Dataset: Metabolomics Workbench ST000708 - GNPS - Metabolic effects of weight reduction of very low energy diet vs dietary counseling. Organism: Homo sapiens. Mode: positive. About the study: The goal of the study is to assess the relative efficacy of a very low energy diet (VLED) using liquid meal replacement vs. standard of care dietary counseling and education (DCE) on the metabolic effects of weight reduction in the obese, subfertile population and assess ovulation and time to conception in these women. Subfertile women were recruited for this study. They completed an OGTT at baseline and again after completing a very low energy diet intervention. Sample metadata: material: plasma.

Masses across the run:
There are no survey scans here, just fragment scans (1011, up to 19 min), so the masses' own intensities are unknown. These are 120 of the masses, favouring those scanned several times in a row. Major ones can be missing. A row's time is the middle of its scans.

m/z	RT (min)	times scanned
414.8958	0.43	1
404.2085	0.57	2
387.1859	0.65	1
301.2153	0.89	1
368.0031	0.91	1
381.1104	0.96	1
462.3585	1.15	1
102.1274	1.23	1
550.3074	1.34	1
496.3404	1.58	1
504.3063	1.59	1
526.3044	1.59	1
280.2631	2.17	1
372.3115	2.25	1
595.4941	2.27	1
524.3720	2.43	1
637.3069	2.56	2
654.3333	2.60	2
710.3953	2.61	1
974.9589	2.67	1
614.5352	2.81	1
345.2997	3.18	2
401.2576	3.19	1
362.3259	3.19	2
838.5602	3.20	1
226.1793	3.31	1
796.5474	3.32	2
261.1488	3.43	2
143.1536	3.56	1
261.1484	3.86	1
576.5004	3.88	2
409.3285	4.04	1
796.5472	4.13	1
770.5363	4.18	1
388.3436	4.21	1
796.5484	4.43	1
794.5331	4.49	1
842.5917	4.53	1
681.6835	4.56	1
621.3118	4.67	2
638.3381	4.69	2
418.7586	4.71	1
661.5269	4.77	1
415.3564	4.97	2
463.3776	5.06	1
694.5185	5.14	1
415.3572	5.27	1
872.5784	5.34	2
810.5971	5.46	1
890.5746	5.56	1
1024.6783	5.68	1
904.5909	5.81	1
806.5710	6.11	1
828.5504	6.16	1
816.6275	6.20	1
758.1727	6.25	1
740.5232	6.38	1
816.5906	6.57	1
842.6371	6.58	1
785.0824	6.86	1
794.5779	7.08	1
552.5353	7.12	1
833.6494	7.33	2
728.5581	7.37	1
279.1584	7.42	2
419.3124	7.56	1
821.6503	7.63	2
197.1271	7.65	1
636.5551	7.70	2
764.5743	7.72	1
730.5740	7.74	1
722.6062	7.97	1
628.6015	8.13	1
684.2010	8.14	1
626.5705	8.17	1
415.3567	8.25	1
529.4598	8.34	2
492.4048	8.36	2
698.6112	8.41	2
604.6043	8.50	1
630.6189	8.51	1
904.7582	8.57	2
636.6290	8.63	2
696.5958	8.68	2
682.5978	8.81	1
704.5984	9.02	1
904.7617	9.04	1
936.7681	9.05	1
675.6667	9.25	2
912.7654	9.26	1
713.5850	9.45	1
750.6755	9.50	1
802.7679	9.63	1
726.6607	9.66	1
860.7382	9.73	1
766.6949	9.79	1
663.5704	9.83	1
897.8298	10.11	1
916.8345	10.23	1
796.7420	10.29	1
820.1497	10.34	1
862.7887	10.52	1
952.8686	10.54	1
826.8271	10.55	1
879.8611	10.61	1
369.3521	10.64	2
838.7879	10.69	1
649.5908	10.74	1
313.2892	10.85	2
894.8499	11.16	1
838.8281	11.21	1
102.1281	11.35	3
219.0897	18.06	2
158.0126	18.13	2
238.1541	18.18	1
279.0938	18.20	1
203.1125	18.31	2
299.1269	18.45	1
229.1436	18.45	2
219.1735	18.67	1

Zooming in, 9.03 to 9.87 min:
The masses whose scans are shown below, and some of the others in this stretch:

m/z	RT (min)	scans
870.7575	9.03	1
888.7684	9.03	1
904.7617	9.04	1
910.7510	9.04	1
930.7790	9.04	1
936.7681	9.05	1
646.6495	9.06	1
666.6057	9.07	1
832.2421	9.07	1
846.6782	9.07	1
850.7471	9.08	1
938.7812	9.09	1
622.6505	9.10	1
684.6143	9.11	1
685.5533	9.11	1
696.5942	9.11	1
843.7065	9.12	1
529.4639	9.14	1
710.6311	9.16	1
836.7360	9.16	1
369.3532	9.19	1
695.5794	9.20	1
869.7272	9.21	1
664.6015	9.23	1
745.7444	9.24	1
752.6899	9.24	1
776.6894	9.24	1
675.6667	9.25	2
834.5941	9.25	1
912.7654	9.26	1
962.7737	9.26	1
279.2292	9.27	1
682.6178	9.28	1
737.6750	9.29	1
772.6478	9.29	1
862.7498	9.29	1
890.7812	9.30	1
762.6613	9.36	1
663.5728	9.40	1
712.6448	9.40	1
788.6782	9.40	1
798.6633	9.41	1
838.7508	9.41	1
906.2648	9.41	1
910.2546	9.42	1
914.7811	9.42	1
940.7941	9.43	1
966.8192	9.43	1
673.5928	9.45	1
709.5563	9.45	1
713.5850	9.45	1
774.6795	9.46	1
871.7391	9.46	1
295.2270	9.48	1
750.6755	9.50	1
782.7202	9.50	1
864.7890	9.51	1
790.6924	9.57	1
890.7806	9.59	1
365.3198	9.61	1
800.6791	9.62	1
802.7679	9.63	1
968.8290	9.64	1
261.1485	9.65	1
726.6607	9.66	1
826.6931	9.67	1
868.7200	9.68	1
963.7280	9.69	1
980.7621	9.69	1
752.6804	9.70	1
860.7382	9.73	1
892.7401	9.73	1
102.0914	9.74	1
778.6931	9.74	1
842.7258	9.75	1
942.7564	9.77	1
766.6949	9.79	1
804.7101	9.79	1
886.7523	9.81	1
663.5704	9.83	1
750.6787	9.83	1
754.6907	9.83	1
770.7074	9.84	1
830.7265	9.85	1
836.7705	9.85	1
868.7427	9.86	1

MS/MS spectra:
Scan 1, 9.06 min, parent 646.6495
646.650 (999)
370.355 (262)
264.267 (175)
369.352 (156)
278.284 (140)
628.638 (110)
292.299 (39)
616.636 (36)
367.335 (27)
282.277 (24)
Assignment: Best ion formula, uncertain: C43H84NO2+. Estimated probability 0.73.
Fragment ions: 264.267 = C18H34N+; 278.284 = C19H36N+; 282.277 = C18H36NO+; 292.299 = C20H38N+; 616.636 = C42H82NO+ (CH2O lost); 628.638 = C43H82NO+ (H2O lost); 646.650 = C43H84NO2+ (precursor)

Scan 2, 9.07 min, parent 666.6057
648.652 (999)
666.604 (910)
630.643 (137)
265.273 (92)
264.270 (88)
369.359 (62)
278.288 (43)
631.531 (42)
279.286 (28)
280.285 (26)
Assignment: The ion is C41H80NO5+. This ion alone may not settle the call.

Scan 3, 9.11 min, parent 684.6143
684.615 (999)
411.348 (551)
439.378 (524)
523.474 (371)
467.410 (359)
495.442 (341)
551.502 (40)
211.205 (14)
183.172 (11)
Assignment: triacylglycerol; TG 38:0; C41H78O6; [M+NH4]+. Only the total of carbons and double bonds is known.
Fragment ions: 411.348 = C25H47O4+; 439.378 = C27H51O4+; 467.410 = C29H55O4+; 495.442 = C31H59O4+ (C10H23NO2 lost); 523.474 = C33H63O4+ (C8H19NO2 lost); 551.502 = C35H67O4+ (C6H15NO2 lost); 684.615 = C41H82NO6+ (precursor)

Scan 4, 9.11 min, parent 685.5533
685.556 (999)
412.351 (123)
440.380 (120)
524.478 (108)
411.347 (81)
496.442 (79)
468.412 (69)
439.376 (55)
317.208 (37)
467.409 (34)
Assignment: The ion is C45H74NaO3+. This ion alone may not settle the call.

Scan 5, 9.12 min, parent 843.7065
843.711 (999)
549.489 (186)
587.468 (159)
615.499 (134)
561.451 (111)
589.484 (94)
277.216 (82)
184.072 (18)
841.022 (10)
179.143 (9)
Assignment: Best ion formula, uncertain: C53H95O7+. This ion alone may not settle the call. Estimated probability 0.63.
Fragment ions: 179.143 = C12H19O+; 277.216 = C18H29O2+; 549.489 = C35H65O4+; 561.451 = C35H61O5+; 587.468 = C37H63O5+; 589.484 = C37H65O5+; 615.499 = C39H67O5+; 843.711 = C53H95O7+ (precursor)

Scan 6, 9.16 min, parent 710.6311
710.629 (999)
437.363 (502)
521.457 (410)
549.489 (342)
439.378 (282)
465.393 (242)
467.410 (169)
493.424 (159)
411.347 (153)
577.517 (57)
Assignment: [M+NH4]+ of TG 40:1, C43H80O6 (rule-based lipid annotation). Sum composition; the individual chains are not resolved.
Fragment ions: 411.347 = C25H47O4+; 437.363 = C27H49O4+; 439.378 = C27H51O4+; 465.393 = C29H53O4+; 467.410 = C29H55O4+; 493.424 = C31H57O4+; 521.457 = C33H61O4+ (C10H23NO2 lost); 549.489 = C35H65O4+ (C8H19NO2 lost); 577.517 = C37H69O4+ (C6H15NO2 lost); 710.629 = C43H84NO6+ (precursor)

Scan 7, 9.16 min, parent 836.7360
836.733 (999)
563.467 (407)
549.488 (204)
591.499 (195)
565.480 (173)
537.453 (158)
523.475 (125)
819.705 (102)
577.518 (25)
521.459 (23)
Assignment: Likely formula C51H94O7 ([M+NH4]+, ion C51H98NO7+). Estimated probability 0.99.
Fragment ions: 521.459 = C33H61O4+; 523.475 = C33H63O4+; 537.453 = C33H61O5+; 549.488 = C35H65O4+; 563.467 = C35H63O5+; 565.480 = C35H65O5+; 577.518 = C37H69O4+; 591.499 = C37H67O5+; 819.705 = C51H95O7+ (NH3 lost); 836.733 = C51H98NO7+ (precursor)

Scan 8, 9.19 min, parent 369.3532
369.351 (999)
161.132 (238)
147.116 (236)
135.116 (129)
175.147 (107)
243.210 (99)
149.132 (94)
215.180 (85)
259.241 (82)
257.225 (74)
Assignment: The ion is C27H45+. Estimated probability 1.00. Class: Steroids and steroid derivatives.
Fragment ions: 135.116 = C10H15+; 147.116 = C11H15+; 149.132 = C11H17+; 161.132 = C12H17+; 175.147 = C13H19+ (C14H26 lost); 215.180 = C16H23+ (C11H22 lost); 243.210 = C18H27+ (C9H18 lost); 257.225 = C19H29+ (C8H16 lost); 259.241 = C19H31+ (C8H14 lost); 369.351 = C27H45+ (precursor)

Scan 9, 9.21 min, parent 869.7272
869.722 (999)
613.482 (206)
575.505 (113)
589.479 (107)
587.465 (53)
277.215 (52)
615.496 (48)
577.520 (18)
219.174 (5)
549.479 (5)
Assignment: Best ion formula, uncertain: C55H97O7+.
Fragment ions: 277.215 = C18H29O2+; 575.505 = C37H67O4+; 577.520 = C37H69O4+; 587.465 = C37H63O5+; 589.479 = C37H65O5+; 613.482 = C39H65O5+; 615.496 = C39H67O5+; 869.722 = C55H97O7+ (precursor)

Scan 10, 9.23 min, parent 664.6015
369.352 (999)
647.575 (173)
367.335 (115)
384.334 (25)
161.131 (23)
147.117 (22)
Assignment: Level 3: CE 18:3 | C45H74O2 | [M+NH4]+. Double-bond position and branching are not determined.
Fragment ions: 367.335 = C27H43+; 369.352 = C27H45+; 647.575 = C45H75O2+ (NH3 lost)

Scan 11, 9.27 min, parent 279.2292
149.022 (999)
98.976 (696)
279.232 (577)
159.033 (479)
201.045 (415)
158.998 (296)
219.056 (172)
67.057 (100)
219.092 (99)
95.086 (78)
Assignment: Unassigned.

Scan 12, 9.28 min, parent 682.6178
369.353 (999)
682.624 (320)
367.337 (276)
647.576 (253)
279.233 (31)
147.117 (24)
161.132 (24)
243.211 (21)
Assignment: [M+NH4]+ of CE 18:2;O, C45H76O3. Estimated probability 0.96.
Fragment ions: 367.337 = C27H43+; 369.353 = C27H45+; 647.576 = C45H75O2+ (H2O + NH3 lost)

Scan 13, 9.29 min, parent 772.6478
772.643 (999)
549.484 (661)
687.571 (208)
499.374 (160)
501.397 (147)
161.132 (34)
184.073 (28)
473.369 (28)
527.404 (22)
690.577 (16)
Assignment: Best ion formula, uncertain: C48H86NO6+.
Fragment ions: 161.132 = C12H17+; 499.374 = C32H51O4+; 501.397 = C32H53O4+; 549.484 = C35H65O4+; 687.571 = C47H75O3+; 772.643 = C48H86NO6+ (precursor)

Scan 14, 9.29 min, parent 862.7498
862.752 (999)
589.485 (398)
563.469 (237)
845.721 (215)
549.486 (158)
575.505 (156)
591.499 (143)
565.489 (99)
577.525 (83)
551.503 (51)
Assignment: Likely formula C53H96O7 ([M+NH4]+, ion C53H100NO7+). Estimated probability 0.99.
Fragment ions: 549.486 = C35H65O4+; 551.503 = C35H67O4+; 563.469 = C35H63O5+; 575.505 = C37H67O4+; 589.485 = C37H65O5+; 591.499 = C37H67O5+; 845.721 = C53H97O7+ (NH3 lost); 862.752 = C53H100NO7+ (precursor)

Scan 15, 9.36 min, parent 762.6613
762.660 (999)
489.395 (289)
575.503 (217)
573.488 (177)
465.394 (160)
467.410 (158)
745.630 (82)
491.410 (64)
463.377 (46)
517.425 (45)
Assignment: [M+NH4]+ of TG 44:3, C47H84O6 (rule-based lipid annotation). Sum composition; the individual chains are not resolved.
Fragment ions: 463.377 = C29H51O4+; 465.394 = C29H53O4+; 467.410 = C29H55O4+; 489.395 = C31H53O4+; 491.410 = C31H55O4+; 517.425 = C33H57O4+; 573.488 = C37H65O4+ (C10H23NO2 lost); 575.503 = C37H67O4+ (C10H21NO2 lost); 745.630 = C47H85O6+ (NH3 lost); 762.660 = C47H88NO6+ (precursor)

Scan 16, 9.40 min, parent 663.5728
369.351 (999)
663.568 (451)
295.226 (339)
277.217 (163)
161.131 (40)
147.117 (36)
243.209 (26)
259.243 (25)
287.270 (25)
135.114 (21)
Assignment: Likely formula C45H74O3 ([M+H]+, ion C45H75O3+). Estimated probability 1.00.
Fragment ions: 277.217 = C18H29O2+; 295.226 = C18H31O3+; 369.351 = C27H45+; 663.568 = C45H75O3+ (precursor)
Ranked candidates for C45H74O3 [M+H]+: 14% CCCCCc1oc(CCCCCCC(=O)OC2CCC3(C)C(=CCC4C3CCC3(C)C(C(C)CCCC(C)C)CCC43)C2)c(C)c1C; 86% something else

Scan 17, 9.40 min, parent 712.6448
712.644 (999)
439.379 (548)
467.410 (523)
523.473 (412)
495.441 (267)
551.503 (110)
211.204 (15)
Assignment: Lipid: TG 40:0 (C43H82O6, [M+NH4]+). Only the total of carbons and double bonds is known.
Fragment ions: 439.379 = C27H51O4+; 467.410 = C29H55O4+; 495.441 = C31H59O4+; 523.473 = C33H63O4+ (C10H23NO2 lost); 551.503 = C35H67O4+ (C8H19NO2 lost); 712.644 = C43H86NO6+ (precursor)

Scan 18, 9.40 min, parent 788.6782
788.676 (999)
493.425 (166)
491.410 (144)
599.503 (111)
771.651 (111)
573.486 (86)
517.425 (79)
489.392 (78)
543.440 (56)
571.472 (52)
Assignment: Level 3: TG 46:4 | C49H86O6 | [M+NH4]+. Only the total of carbons and double bonds is known.
Fragment ions: 489.392 = C31H53O4+; 491.410 = C31H55O4+; 493.425 = C31H57O4+; 517.425 = C33H57O4+; 543.440 = C35H59O4+; 571.472 = C37H63O4+; 573.486 = C37H65O4+; 599.503 = C39H67O4+ (C10H23NO2 lost); 771.651 = C49H87O6+ (NH3 lost); 788.676 = C49H90NO6+ (precursor)

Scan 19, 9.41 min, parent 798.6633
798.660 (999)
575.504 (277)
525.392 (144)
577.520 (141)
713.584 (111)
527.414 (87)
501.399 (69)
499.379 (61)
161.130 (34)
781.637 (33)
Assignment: Best ion formula, uncertain: C50H88NO6+. Estimated probability 0.89.
Fragment ions: 499.379 = C32H51O4+; 525.392 = C34H53O4+; 575.504 = C37H67O4+; 577.520 = C37H69O4+; 713.584 = C49H77O3+; 781.637 = C50H85O6+ (NH3 lost); 798.660 = C50H88NO6+ (precursor)

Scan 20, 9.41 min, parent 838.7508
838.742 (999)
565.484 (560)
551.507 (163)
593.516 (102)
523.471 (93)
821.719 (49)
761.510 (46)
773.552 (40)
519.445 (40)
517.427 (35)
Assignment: Likely formula C51H96O7 ([M+NH4]+, ion C51H100NO7+). Estimated probability 0.71.
Fragment ions: 523.471 = C33H63O4+; 551.507 = C35H67O4+; 565.484 = C35H65O5+; 593.516 = C37H69O5+; 821.719 = C51H97O7+ (NH3 lost); 838.742 = C51H100NO7+ (precursor)

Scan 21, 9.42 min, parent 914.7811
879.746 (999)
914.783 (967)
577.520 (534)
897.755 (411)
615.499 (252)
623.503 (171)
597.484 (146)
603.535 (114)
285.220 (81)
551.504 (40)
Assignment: Best ion formula, uncertain: C57H104NO7+.
Fragment ions: 285.220 = C20H29O+; 577.520 = C37H69O4+; 597.484 = C39H65O4+; 603.535 = C39H71O4+; 615.499 = C39H67O5+; 879.746 = C57H99O6+ (H2O + NH3 lost); 897.755 = C57H101O7+ (NH3 lost); 914.783 = C57H104NO7+ (precursor)

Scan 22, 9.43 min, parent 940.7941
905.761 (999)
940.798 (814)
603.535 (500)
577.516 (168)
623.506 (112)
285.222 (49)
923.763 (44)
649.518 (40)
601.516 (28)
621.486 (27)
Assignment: Best ion formula, uncertain: C59H106NO7+.
Fragment ions: 285.222 = C20H29O+; 577.516 = C37H69O4+; 603.535 = C39H71O4+; 623.506 = C41H67O4+; 905.761 = C59H101O6+ (H2O + NH3 lost); 923.763 = C59H103O7+ (NH3 lost); 940.798 = C59H106NO7+ (precursor)

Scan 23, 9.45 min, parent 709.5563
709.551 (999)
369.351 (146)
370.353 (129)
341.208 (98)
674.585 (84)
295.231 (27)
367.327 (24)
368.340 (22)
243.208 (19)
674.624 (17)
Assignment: A weak lead: CE 20:5;O, C47H74O3, [M+Na]+. This ion alone may not settle the call. Estimated probability 0.67.

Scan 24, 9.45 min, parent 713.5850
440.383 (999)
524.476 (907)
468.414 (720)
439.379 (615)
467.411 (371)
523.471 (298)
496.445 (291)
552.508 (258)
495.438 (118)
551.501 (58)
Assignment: The ion is C47H78NaO3+. This ion alone may not settle the call. Much of the strong signal is not assigned to this ion.

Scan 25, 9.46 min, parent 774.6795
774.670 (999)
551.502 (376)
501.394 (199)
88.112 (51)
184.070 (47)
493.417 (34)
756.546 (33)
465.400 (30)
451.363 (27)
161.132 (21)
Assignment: Fragments with one fitting formula: 161.132 C12H17+, 88.112 C5H14N+.

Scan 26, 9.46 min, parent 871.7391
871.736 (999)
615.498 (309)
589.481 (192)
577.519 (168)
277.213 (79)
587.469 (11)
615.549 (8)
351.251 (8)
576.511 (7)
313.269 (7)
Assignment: Best ion formula, uncertain: C55H99O7+.
Fragment ions: 577.519 = C37H69O4+; 589.481 = C37H65O5+; 615.498 = C39H67O5+; 871.736 = C55H99O7+ (precursor)

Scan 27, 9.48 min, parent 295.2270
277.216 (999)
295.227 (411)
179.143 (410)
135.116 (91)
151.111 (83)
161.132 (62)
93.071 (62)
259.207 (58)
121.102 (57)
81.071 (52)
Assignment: The ion is C18H31O3+. Estimated probability 1.00.
Fragment ions: 93.071 = C7H9+; 121.102 = C9H13+ (C9H18O3 lost); 135.116 = C10H15+ (C8H16O3 lost); 151.111 = C10H15O+ (C8H16O2 lost); 161.132 = C12H17+ (C6H14O3 lost); 179.143 = C12H19O+ (C6H12O2 lost); 259.207 = C18H27O+ (2 H2O lost); 277.216 = C18H29O2+ (H2O lost); 295.227 = C18H31O3+ (precursor)

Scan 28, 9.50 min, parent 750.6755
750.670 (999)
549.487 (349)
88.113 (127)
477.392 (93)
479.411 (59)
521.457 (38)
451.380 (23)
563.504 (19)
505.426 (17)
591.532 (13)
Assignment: Fragments with one fitting formula: 88.113 C5H14N+. Ranked ion formulas (unconfirmed): C43H93NO6P+ 0.42.

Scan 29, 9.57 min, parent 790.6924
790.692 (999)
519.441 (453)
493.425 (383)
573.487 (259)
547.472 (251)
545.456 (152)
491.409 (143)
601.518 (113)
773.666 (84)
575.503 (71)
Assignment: Level 3: TG 46:3 | C49H88O6 | [M+NH4]+. Sum composition; the individual chains are not resolved.
Fragment ions: 491.409 = C31H55O4+; 493.425 = C31H57O4+; 519.441 = C33H59O4+; 545.456 = C35H61O4+; 547.472 = C35H63O4+; 573.487 = C37H65O4+; 575.503 = C37H67O4+; 601.518 = C39H69O4+ (C10H23NO2 lost); 773.666 = C49H89O6+ (NH3 lost); 790.692 = C49H92NO6+ (precursor)

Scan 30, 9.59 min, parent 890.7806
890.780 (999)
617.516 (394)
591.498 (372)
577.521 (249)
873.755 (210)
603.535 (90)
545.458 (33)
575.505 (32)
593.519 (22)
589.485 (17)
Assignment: Best ion formula, uncertain: C55H104NO7+.
Fragment ions: 545.458 = C35H61O4+; 575.505 = C37H67O4+; 577.521 = C37H69O4+; 589.485 = C37H65O5+; 591.498 = C37H67O5+; 603.535 = C39H71O4+; 617.516 = C39H69O5+; 873.755 = C55H101O7+ (NH3 lost); 890.780 = C55H104NO7+ (precursor)

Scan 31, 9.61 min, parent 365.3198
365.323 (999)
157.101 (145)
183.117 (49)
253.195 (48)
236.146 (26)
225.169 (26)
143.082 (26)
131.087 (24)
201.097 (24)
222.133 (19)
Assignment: Fragments with one fitting formula: 157.101 C12H13+. Ranked ion formulas (unconfirmed): C27H41+ 0.31.

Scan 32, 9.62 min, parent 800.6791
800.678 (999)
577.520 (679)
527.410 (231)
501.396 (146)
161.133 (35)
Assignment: Best ion formula, uncertain: C50H90NO6+. Estimated probability 0.83.
Fragment ions: 161.133 = C12H17+; 501.396 = C32H53O4+; 527.410 = C34H55O4+; 800.678 = C50H90NO6+ (precursor)

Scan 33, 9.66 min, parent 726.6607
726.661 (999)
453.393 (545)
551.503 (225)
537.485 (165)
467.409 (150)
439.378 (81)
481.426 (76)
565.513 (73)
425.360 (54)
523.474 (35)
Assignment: Level 3: TG 41:0 | C44H84O6 | [M+NH4]+. Only the total of carbons and double bonds is known.
Fragment ions: 425.360 = C26H49O4+; 439.378 = C27H51O4+; 453.393 = C28H53O4+; 467.409 = C29H55O4+; 481.426 = C30H57O4+; 523.474 = C33H63O4+; 537.485 = C34H65O4+ (C10H23NO2 lost); 551.503 = C35H67O4+ (C9H21NO2 lost); 726.661 = C44H88NO6+ (precursor)

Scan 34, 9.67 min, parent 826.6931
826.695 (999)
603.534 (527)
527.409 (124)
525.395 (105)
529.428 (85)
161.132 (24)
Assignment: Best ion formula, uncertain: C52H92NO6+.
Fragment ions: 161.132 = C12H17+; 525.395 = C34H53O4+; 527.409 = C34H55O4+; 529.428 = C34H57O4+; 603.534 = C39H71O4+; 826.695 = C52H92NO6+ (precursor)

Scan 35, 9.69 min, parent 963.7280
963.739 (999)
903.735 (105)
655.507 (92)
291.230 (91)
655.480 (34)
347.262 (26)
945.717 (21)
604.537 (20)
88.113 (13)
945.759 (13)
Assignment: Neutral losses: H2O to 945.717. Fragments with one fitting formula: 88.113 C5H14N+.

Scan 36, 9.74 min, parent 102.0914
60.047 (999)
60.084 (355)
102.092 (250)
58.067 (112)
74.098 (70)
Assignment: Best ion formula, uncertain: C5H12NO+.

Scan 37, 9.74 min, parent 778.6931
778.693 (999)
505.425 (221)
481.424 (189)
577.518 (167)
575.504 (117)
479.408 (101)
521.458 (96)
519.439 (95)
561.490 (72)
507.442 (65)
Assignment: triacylglycerol; TG 45:2; C48H88O6; [M+NH4]+. Only the total of carbons and double bonds is known.
Fragment ions: 479.408 = C30H55O4+; 481.424 = C30H57O4+; 505.425 = C32H57O4+; 507.442 = C32H59O4+; 519.439 = C33H59O4+; 521.458 = C33H61O4+; 561.490 = C36H65O4+; 575.504 = C37H67O4+; 577.518 = C37H69O4+; 778.693 = C48H92NO6+ (precursor)

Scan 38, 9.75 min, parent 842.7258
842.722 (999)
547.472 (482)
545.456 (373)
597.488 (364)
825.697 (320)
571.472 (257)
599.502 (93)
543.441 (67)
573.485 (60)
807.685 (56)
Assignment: [M+NH4]+ of TG 50:5, C53H92O6 (rule-based lipid annotation). Sum composition; the individual chains are not resolved.
Fragment ions: 543.441 = C35H59O4+; 545.456 = C35H61O4+; 547.472 = C35H63O4+; 571.472 = C37H63O4+; 573.485 = C37H65O4+; 597.488 = C39H65O4+; 599.502 = C39H67O4+; 807.685 = C53H91O5+ (H2O + NH3 lost); 825.697 = C53H93O6+ (NH3 lost); 842.722 = C53H96NO6+ (precursor)

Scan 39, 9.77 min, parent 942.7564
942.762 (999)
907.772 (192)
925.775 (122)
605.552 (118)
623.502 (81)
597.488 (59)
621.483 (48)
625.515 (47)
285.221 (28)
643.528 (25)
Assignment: Lipid: TG 58:11 (C61H96O6, [M+NH4]+).
Fragment ions: 285.221 = C20H29O+; 597.488 = C39H65O4+; 605.552 = C39H73O4+; 621.483 = C41H65O4+; 623.502 = C41H67O4+; 625.515 = C41H69O4+; 643.528 = C41H71O5+; 942.762 = C61H100NO6+ (precursor)

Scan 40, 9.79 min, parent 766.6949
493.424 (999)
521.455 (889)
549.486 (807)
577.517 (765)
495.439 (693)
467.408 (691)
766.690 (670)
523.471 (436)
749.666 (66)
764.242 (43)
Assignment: Lipid: TG 44:1 (C47H88O6, [M+NH4]+).
Fragment ions: 467.408 = C29H55O4+; 493.424 = C31H57O4+; 495.439 = C31H59O4+; 521.455 = C33H61O4+; 523.471 = C33H63O4+; 549.486 = C35H65O4+; 577.517 = C37H69O4+ (C10H23NO2 lost); 749.666 = C47H89O6+ (NH3 lost); 766.690 = C47H92NO6+ (precursor)

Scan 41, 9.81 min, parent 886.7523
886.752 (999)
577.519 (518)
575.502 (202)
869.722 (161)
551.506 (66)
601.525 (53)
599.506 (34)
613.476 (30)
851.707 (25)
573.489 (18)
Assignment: Best ion formula, uncertain: C55H100NO7+.
Fragment ions: 575.502 = C37H67O4+; 577.519 = C37H69O4+; 599.506 = C39H67O4+; 613.476 = C39H65O5+; 851.707 = C55H95O6+ (H2O + NH3 lost); 869.722 = C55H97O7+ (NH3 lost); 886.752 = C55H100NO7+ (precursor)

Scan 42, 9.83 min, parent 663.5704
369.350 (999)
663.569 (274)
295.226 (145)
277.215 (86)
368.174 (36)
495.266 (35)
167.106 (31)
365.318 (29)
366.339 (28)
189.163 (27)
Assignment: Likely formula C45H74O3 ([M+H]+, ion C45H75O3+). Estimated probability 0.97.
Fragment ions: 277.215 = C18H29O2+; 295.226 = C18H31O3+; 369.350 = C27H45+; 663.569 = C45H75O3+ (precursor)
Ranked candidates for C45H74O3 [M+H]+: 14% CCCCCc1oc(CCCCCCC(=O)OC2CCC3(C)C(=CCC4C3CCC3(C)C(C(C)CCCC(C)C)CCC43)C2)c(C)c1C; 86% something else

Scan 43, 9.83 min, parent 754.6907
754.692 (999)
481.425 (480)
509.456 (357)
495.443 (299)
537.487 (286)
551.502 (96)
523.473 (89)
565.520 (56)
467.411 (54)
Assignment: Lipid: TG 43:0 (C46H88O6, [M+NH4]+).
Fragment ions: 467.411 = C29H55O4+; 481.425 = C30H57O4+; 495.443 = C31H59O4+; 509.456 = C32H61O4+; 523.473 = C33H63O4+; 537.487 = C34H65O4+; 551.502 = C35H67O4+; 565.520 = C36H69O4+ (C10H23NO2 lost); 754.692 = C46H92NO6+ (precursor)

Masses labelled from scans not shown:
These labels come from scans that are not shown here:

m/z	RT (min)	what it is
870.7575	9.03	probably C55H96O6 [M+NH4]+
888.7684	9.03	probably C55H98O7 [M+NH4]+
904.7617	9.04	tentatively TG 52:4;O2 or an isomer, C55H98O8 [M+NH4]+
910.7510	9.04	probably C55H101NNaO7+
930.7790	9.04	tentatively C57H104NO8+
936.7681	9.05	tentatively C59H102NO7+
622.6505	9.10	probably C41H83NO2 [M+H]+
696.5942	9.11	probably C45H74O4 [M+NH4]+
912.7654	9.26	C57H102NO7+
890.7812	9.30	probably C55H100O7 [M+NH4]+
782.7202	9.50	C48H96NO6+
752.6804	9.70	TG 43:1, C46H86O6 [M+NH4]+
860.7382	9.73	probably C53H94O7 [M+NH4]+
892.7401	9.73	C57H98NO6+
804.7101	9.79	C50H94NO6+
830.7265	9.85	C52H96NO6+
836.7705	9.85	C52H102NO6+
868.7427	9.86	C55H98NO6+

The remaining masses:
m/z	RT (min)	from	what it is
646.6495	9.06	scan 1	tentatively C43H84NO2+
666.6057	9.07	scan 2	probably C41H80NO5+
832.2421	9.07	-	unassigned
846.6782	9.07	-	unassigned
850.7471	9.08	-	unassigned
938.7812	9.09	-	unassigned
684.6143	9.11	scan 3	TG 38:0, C41H78O6 [M+NH4]+
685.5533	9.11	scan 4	probably C45H74NaO3+
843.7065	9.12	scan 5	tentatively C53H95O7+
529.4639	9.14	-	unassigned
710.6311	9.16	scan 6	TG 40:1, C43H80O6 [M+NH4]+
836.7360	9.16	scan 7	probably C51H94O7 [M+NH4]+
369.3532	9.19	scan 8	C27H45+
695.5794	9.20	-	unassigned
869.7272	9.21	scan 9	tentatively C55H97O7+
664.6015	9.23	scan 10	CE 18:3, C45H74O2 [M+NH4]+
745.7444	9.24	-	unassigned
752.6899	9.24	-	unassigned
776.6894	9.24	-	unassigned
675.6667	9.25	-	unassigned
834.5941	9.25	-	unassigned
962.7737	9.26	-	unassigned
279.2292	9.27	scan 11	unassigned
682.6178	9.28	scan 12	CE 18:2;O, C45H76O3 [M+NH4]+
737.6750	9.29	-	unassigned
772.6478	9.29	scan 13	tentatively C48H86NO6+
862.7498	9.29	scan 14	probably C53H96O7 [M+NH4]+
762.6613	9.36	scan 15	TG 44:3, C47H84O6 [M+NH4]+
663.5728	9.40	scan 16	probably C45H74O3 [M+H]+
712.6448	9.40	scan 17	TG 40:0, C43H82O6 [M+NH4]+
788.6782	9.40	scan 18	TG 46:4, C49H86O6 [M+NH4]+
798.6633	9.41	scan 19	tentatively C50H88NO6+
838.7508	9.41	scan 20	probably C51H96O7 [M+NH4]+
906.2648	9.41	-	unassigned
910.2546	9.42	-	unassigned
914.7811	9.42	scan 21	tentatively C57H104NO7+
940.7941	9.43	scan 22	tentatively C59H106NO7+
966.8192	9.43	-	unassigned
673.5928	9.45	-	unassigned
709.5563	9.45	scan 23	tentatively CE 20:5;O, C47H74O3 [M+Na]+
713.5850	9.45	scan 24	probably C47H78NaO3+ (the spectrum may be mixed)
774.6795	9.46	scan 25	unassigned
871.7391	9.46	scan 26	tentatively C55H99O7+
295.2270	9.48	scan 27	C18H31O3+
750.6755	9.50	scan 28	unassigned
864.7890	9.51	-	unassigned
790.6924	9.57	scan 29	TG 46:3, C49H88O6 [M+NH4]+
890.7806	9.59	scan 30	tentatively C55H104NO7+
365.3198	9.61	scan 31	unassigned
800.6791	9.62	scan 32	tentatively C50H90NO6+
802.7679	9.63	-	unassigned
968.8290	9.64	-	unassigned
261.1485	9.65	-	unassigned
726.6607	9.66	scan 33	TG 41:0, C44H84O6 [M+NH4]+
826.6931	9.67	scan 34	tentatively C52H92NO6+
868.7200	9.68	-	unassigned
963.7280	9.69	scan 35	unassigned
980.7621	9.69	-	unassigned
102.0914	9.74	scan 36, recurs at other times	tentatively C5H12NO+ (perhaps background, or a peak's tail)
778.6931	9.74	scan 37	TG 45:2, C48H88O6 [M+NH4]+
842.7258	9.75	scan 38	TG 50:5, C53H92O6 [M+NH4]+
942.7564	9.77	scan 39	TG 58:11, C61H96O6 [M+NH4]+
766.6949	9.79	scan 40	TG 44:1, C47H88O6 [M+NH4]+
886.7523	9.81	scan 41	tentatively C55H100NO7+
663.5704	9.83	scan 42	probably C45H74O3 [M+H]+
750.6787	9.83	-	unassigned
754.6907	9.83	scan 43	TG 43:0, C46H88O6 [M+NH4]+
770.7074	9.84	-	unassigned